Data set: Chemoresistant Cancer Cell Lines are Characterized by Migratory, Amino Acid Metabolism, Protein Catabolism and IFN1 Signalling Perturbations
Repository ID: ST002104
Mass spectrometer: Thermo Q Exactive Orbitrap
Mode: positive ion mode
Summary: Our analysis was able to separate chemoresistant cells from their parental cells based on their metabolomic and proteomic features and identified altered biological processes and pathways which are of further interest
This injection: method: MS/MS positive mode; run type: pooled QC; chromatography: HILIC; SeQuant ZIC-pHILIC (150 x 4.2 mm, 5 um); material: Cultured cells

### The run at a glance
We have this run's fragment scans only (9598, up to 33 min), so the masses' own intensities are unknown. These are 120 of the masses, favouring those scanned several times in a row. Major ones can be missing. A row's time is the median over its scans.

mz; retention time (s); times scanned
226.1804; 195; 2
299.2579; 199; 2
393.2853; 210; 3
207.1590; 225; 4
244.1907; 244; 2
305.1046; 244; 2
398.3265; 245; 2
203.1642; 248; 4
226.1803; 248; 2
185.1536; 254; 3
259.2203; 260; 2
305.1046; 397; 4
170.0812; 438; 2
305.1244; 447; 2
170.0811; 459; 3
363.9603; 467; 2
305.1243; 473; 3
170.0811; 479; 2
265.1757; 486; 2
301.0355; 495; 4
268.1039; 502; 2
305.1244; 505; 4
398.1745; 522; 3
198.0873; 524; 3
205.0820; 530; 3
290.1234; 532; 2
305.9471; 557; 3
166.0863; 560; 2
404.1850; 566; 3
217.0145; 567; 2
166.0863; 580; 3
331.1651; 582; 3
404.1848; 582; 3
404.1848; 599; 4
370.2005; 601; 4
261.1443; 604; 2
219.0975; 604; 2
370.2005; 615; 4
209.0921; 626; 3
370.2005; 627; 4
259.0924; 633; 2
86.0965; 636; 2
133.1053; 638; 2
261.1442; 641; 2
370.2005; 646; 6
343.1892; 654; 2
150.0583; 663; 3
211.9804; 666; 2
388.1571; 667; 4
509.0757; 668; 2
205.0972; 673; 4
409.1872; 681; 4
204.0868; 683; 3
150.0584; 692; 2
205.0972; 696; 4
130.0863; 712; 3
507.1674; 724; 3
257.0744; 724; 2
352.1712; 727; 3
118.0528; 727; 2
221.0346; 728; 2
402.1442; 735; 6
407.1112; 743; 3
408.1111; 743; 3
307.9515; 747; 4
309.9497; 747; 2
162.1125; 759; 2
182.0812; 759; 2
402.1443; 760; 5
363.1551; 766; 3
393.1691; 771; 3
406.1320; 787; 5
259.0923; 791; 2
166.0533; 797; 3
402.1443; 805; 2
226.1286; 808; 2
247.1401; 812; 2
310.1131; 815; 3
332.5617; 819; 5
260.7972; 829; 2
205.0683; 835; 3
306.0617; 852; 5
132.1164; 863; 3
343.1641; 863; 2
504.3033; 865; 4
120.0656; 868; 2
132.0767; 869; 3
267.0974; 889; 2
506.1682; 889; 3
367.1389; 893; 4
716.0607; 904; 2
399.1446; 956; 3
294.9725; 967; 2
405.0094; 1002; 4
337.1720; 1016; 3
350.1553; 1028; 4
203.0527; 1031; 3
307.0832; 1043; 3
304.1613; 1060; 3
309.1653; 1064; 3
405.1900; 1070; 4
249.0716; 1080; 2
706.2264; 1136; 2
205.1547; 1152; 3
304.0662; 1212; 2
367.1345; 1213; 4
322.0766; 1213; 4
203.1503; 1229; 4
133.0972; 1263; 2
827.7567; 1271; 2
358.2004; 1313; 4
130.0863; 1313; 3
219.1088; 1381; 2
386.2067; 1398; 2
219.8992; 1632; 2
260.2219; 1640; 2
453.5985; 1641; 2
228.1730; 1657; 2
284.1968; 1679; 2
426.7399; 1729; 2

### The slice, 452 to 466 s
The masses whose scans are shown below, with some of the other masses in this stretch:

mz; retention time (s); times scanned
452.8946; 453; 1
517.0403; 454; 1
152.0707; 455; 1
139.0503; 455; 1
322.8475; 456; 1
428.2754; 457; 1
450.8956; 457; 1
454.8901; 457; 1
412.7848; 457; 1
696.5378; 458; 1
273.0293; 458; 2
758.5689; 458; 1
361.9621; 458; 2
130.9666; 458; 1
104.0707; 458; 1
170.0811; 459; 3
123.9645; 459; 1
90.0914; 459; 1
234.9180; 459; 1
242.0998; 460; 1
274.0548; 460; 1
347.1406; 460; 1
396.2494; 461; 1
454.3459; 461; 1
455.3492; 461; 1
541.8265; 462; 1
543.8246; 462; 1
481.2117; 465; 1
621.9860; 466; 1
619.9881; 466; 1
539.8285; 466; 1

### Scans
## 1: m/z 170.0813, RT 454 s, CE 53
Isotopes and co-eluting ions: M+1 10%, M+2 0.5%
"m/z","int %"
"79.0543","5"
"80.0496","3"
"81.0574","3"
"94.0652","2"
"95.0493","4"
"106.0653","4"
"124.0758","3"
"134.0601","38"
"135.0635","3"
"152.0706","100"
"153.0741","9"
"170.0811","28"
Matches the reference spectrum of pyridoxine. Formula C8H11NO3, ion [M+H]+, structure Cc1ncc(CO)c(CO)c1O.
Peaks:
- 170.0811 = precursor
- 152.0706 = C8H10NO2+ (loss of H2O)
- 134.0601 = C8H8NO+ (loss of 2 H2O)
- 124.0758 = C7H10NO+ (loss of CH2O2)
- 106.0653 = C7H8N+ (loss of CH2O2 + H2O)
- 95.0493 = C6H7O+ (loss of C2H5NO2)
- 94.0652 = C6H8N+ (loss of C2H4O3)
- 80.0496 = C5H6N+ (loss of C3H6O3)
- 79.0543 = C6H7+ (loss of C2H5NO3)

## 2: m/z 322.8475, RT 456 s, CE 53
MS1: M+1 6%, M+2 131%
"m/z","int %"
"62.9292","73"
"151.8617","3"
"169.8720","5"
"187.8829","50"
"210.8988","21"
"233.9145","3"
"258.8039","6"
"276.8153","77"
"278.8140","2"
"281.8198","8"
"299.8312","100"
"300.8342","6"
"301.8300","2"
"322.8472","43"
Reads as inorganic or metal-containing ion.

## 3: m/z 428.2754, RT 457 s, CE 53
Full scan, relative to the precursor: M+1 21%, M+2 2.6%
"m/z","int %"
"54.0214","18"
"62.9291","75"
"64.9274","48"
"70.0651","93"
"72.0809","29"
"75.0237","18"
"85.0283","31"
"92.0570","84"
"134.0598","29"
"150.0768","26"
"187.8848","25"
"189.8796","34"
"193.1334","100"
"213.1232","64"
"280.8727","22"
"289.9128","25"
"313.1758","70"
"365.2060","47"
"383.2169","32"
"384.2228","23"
Precursor loses C2H7N to 383.2169. Low-mass fragments fit 134.0598 C8H8NO+, 85.0283 C4H5O2+, 72.0809 C4H10N+, 70.0651 C4H8N+. Often a marker: 70.0651 (proline immonium); isomers are possible.

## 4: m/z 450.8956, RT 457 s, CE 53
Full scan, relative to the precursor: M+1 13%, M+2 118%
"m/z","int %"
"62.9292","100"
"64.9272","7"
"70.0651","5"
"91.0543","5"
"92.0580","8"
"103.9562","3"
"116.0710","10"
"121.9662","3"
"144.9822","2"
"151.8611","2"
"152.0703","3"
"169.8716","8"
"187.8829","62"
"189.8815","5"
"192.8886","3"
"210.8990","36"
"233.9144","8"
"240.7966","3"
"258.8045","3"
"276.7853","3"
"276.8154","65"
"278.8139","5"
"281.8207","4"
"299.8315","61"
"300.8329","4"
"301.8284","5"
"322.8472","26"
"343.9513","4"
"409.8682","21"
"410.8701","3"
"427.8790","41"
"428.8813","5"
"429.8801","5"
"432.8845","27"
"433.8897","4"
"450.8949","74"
Reads as inorganic or metal-containing ion.

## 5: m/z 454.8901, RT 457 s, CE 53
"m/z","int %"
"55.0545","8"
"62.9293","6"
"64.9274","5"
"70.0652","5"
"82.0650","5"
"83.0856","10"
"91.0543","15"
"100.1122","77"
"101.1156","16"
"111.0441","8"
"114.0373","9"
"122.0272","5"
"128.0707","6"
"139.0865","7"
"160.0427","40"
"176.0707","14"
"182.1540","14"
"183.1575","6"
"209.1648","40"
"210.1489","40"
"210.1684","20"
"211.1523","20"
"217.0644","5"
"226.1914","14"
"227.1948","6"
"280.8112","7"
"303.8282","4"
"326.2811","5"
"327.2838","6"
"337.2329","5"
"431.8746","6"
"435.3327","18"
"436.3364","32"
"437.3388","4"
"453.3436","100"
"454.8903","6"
Low-mass fragments fit 139.0865 C7H11N2O+, 128.0707 C6H10NO2+, 111.0441 C6H7O2+, 100.1122 C6H14N+, 91.0543 C7H7+, 83.0856 C6H11+, 82.0650 C5H8N+, 55.0545 C4H7+. The spectrum may be mixed.

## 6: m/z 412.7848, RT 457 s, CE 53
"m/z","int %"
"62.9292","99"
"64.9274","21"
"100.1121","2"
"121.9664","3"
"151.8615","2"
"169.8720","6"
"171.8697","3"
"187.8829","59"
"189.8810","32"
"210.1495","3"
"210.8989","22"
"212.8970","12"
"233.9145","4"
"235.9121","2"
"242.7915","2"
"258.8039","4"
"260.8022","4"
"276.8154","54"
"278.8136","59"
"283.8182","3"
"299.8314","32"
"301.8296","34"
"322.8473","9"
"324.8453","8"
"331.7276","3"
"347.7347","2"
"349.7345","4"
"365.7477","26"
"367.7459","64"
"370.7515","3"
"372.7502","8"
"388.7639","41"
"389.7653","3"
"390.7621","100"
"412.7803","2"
Reads as inorganic or metal-containing ion. The spectrum may be mixed.

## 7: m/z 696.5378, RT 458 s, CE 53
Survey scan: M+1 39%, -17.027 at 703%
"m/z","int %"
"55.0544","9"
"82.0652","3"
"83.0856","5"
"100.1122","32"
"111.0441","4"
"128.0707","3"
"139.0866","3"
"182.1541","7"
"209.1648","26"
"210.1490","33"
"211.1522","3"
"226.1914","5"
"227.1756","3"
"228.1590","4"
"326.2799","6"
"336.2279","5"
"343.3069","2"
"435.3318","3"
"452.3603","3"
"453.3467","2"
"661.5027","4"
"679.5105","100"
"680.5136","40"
[M+NH4]+ of C36H66N6O6; a weak lead is O=C1CCCCC(=O)NCCCCCCNC(=O)CCCCC(=O)NCCCCCCNC(=O)CCCCC(=O)NCCCCCCN1 or something close to it.
Ranked candidates for C36H66N6O6 [M+NH4]+:
- 36% O=C1CCCCC(=O)NCCCCCCNC(=O)CCCCC(=O)NCCCCCCNC(=O)CCCCC(=O)NCCCCCCN1
- 64% something else
Peaks:
- 679.5105 = C36H67N6O6+ (loss of NH3)
- 661.5027 = C36H65N6O5+ (loss of H2O + NH3)
- 336.2279 = C18H30N3O3+
- 326.2799 = C18H36N3O2+
- 228.1590 = C12H22NO3+
- 226.1914 = C12H24N3O+
- 210.1490 = C12H20NO2+
- 209.1648 = C12H21N2O+
- 182.1541 = C11H20NO+
- 100.1122 = C6H14N+
- 83.0856 = C6H11+
- 55.0544 = C4H7+

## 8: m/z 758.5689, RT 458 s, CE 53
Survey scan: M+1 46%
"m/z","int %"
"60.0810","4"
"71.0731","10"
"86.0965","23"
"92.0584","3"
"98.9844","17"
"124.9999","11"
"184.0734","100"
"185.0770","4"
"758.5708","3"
Level 3: PC 34:2 | C42H80NO8P | [M+H]+.
Peaks:
- 758.5708 = precursor
- 184.0734 = C5H15NO4P+
- 124.9999 = C2H6O4P+
- 98.9844 = H4O4P+
- 86.0965 = C5H12N+

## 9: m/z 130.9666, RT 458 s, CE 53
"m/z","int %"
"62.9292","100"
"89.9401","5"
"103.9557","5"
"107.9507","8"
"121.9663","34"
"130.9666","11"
Likely copper adduct ion: CuC3H4N2+.

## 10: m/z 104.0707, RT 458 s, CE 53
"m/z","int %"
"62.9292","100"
Tentative composition C4H10NO2+. This spectrum alone may not be enough to confirm it. Some main peaks are unassigned, so the spectrum may be mixed. The spectrum may be mixed.

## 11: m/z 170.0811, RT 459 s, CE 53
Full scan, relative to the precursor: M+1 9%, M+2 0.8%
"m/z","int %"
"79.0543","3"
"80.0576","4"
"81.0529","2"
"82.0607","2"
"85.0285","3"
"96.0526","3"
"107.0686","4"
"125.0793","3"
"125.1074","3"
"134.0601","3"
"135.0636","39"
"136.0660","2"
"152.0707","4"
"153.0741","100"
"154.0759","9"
The ion is C8H12NO3+. This scan alone may not settle the call. Some main peaks are unassigned, so the spectrum may be mixed.

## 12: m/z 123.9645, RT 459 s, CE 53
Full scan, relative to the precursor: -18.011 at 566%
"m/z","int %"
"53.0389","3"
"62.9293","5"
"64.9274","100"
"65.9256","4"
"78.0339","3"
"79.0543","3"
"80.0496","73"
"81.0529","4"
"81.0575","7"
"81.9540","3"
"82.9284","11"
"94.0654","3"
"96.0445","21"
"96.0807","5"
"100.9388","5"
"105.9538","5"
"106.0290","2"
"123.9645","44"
Reads as inorganic or metal-containing ion.

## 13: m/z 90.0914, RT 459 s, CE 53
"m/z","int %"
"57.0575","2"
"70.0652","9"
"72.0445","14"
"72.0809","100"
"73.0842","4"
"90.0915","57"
[M+H]+ of C4H11NO; a weak lead is Dimethylethanolamine, CN(C)CCO or something close to it. Class: Organonitrogen compounds.
Ranked candidates for C4H11NO [M+H]+:
- 45% Dimethylethanolamine, CN(C)CCO
- 55% something else
Peaks:
- 90.0915 = precursor
- 72.0809 = C4H10N+ (loss of H2O)

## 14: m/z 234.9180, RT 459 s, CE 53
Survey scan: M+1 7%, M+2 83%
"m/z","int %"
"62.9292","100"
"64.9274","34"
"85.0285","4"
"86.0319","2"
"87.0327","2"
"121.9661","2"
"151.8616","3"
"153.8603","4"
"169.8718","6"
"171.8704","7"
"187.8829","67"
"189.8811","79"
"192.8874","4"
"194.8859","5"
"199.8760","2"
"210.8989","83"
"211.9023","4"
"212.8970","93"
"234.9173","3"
Reads as inorganic or metal-containing ion.

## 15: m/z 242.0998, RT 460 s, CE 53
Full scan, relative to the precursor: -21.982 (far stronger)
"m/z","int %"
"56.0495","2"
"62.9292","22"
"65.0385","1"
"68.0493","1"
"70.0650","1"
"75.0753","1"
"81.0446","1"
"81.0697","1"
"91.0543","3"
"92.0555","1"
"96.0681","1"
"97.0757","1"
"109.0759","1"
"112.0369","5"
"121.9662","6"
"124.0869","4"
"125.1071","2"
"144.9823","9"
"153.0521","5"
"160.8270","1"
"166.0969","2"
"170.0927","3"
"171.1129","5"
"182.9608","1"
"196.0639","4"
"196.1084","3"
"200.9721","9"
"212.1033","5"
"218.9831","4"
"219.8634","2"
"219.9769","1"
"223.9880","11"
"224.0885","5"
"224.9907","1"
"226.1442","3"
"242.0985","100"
Precursor loses H2O to 224.0885. Low-mass fragments fit 170.0927 C7H12N3O2+, 124.0869 C6H10N3+, 109.0759 C6H9N2+, 97.0757 C5H9N2+, 91.0543 C7H7+, 81.0697 C6H9+, 70.0650 C4H8N+, 56.0495 C3H6N+.

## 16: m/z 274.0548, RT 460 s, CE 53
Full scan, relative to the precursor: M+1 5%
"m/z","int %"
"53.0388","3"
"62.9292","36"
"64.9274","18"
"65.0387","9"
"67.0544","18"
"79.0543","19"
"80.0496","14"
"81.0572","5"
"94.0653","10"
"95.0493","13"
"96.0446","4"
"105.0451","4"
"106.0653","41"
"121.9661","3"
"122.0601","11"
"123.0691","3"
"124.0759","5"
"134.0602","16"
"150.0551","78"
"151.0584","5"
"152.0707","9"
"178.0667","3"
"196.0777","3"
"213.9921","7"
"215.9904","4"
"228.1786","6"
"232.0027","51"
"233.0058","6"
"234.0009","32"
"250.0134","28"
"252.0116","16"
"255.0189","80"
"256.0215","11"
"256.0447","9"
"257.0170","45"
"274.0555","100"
Precursor loses H2O to 256.0447. Low-mass fragments fit 122.0601 C7H8NO+, 106.0653 C7H8N+, 96.0446 C5H6NO+, 95.0493 C6H7O+, 94.0653 C6H8N+, 80.0496 C5H6N+, 79.0543 C6H7+, 67.0544 C5H7+, 65.0387 C5H5+.

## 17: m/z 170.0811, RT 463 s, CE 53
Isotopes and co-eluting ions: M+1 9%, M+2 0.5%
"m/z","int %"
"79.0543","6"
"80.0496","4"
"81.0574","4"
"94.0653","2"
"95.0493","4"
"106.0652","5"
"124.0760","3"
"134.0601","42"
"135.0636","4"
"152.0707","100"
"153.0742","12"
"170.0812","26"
Level 2: pyridoxine | C8H11NO3 | [M+H]+ | Cc1ncc(CO)c(CO)c1O.
Peaks:
- 170.0812 = precursor
- 152.0707 = C8H10NO2+ (loss of H2O)
- 134.0601 = C8H8NO+ (loss of 2 H2O)
- 124.0760 = C7H10NO+ (loss of CH2O2)
- 106.0652 = C7H8N+ (loss of CH2O2 + H2O)
- 95.0493 = C6H7O+ (loss of C2H5NO2)
- 94.0653 = C6H8N+ (loss of C2H4O3)
- 80.0496 = C5H6N+ (loss of C3H6O3)
- 79.0543 = C6H7+ (loss of C2H5NO3)

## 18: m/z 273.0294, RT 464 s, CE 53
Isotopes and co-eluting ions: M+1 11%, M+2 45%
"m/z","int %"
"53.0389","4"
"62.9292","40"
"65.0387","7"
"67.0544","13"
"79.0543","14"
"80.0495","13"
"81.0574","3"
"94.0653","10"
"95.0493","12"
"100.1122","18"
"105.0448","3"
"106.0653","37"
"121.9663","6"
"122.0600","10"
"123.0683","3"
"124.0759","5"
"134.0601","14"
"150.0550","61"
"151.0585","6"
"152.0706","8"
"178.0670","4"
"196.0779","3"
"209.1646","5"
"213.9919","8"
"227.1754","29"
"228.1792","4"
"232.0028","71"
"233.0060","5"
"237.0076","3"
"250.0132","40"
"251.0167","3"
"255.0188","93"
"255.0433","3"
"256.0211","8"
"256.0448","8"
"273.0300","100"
Precursor loses H2O to 255.0188. Low-mass fragments fit 122.0600 C7H8NO+, 106.0653 C7H8N+, 95.0493 C6H7O+, 94.0653 C6H8N+, 80.0495 C5H6N+, 67.0544 C5H7+, 65.0387 C5H5+.

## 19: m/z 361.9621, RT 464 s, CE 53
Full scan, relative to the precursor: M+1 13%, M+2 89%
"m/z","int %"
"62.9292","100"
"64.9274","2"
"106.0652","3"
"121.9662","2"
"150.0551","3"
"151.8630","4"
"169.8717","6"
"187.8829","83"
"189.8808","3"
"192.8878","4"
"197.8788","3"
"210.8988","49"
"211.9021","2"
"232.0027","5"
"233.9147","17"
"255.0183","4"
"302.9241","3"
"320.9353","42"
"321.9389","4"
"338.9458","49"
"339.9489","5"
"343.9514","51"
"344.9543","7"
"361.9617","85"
Reads as inorganic or metal-containing ion.

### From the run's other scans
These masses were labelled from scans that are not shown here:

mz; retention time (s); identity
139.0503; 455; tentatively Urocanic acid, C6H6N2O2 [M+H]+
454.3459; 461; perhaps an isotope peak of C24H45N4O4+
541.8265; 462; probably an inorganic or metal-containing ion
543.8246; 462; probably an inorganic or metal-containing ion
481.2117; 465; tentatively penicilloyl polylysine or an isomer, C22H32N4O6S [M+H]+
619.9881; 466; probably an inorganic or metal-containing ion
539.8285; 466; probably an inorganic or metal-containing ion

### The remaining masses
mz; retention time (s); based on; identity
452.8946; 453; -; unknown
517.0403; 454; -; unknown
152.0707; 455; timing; probably [M+H-H2O]+ of the molecule that gives 170.0811 (putatively pyridoxine)
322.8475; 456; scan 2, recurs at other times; probably an inorganic or metal-containing ion (perhaps background, or a peak's tail)
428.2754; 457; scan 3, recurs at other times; unknown (perhaps background, or a peak's tail)
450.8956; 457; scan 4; probably an inorganic or metal-containing ion
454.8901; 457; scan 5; unknown
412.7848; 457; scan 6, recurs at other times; probably an inorganic or metal-containing ion (perhaps background, or a peak's tail)
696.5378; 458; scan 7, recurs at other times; tentatively O=C1CCCCC(=O)NCCCCCCNC(=O)CCCCC(=O)NCCCCCCNC(=O)CCCCC(=O)NCCCCCCN1 or an isomer, C36H66N6O6 [M+NH4]+, usually a lab contaminant (perhaps background, or a peak's tail)
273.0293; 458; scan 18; unknown
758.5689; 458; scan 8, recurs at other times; PC 34:2, C42H80NO8P [M+H]+ (perhaps background, or a peak's tail)
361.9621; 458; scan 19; probably an inorganic or metal-containing ion
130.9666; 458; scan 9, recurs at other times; probably a copper adduct ion (perhaps background, or a peak's tail)
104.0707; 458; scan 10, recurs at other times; tentatively C4H10NO2+ (the spectrum may be mixed) (perhaps background, or a peak's tail)
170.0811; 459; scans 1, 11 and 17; putatively pyridoxine, C8H11NO3 [M+H]+
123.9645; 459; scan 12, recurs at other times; probably an inorganic or metal-containing ion (perhaps background, or a peak's tail)
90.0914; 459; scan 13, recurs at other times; tentatively Dimethylethanolamine or an isomer, C4H11NO [M+H]+ (perhaps background, or a peak's tail)
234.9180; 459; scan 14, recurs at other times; probably an inorganic or metal-containing ion (perhaps background, or a peak's tail)
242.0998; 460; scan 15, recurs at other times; unknown (perhaps background, or a peak's tail)
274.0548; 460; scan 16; unknown
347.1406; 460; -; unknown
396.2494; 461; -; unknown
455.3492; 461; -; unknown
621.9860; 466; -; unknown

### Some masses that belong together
- At 459 s, 2 masses probably come from one molecule, putatively pyridoxine (C8H11NO3): 170.0811 [M+H]+ and 152.0707 [M+H-H2O]+.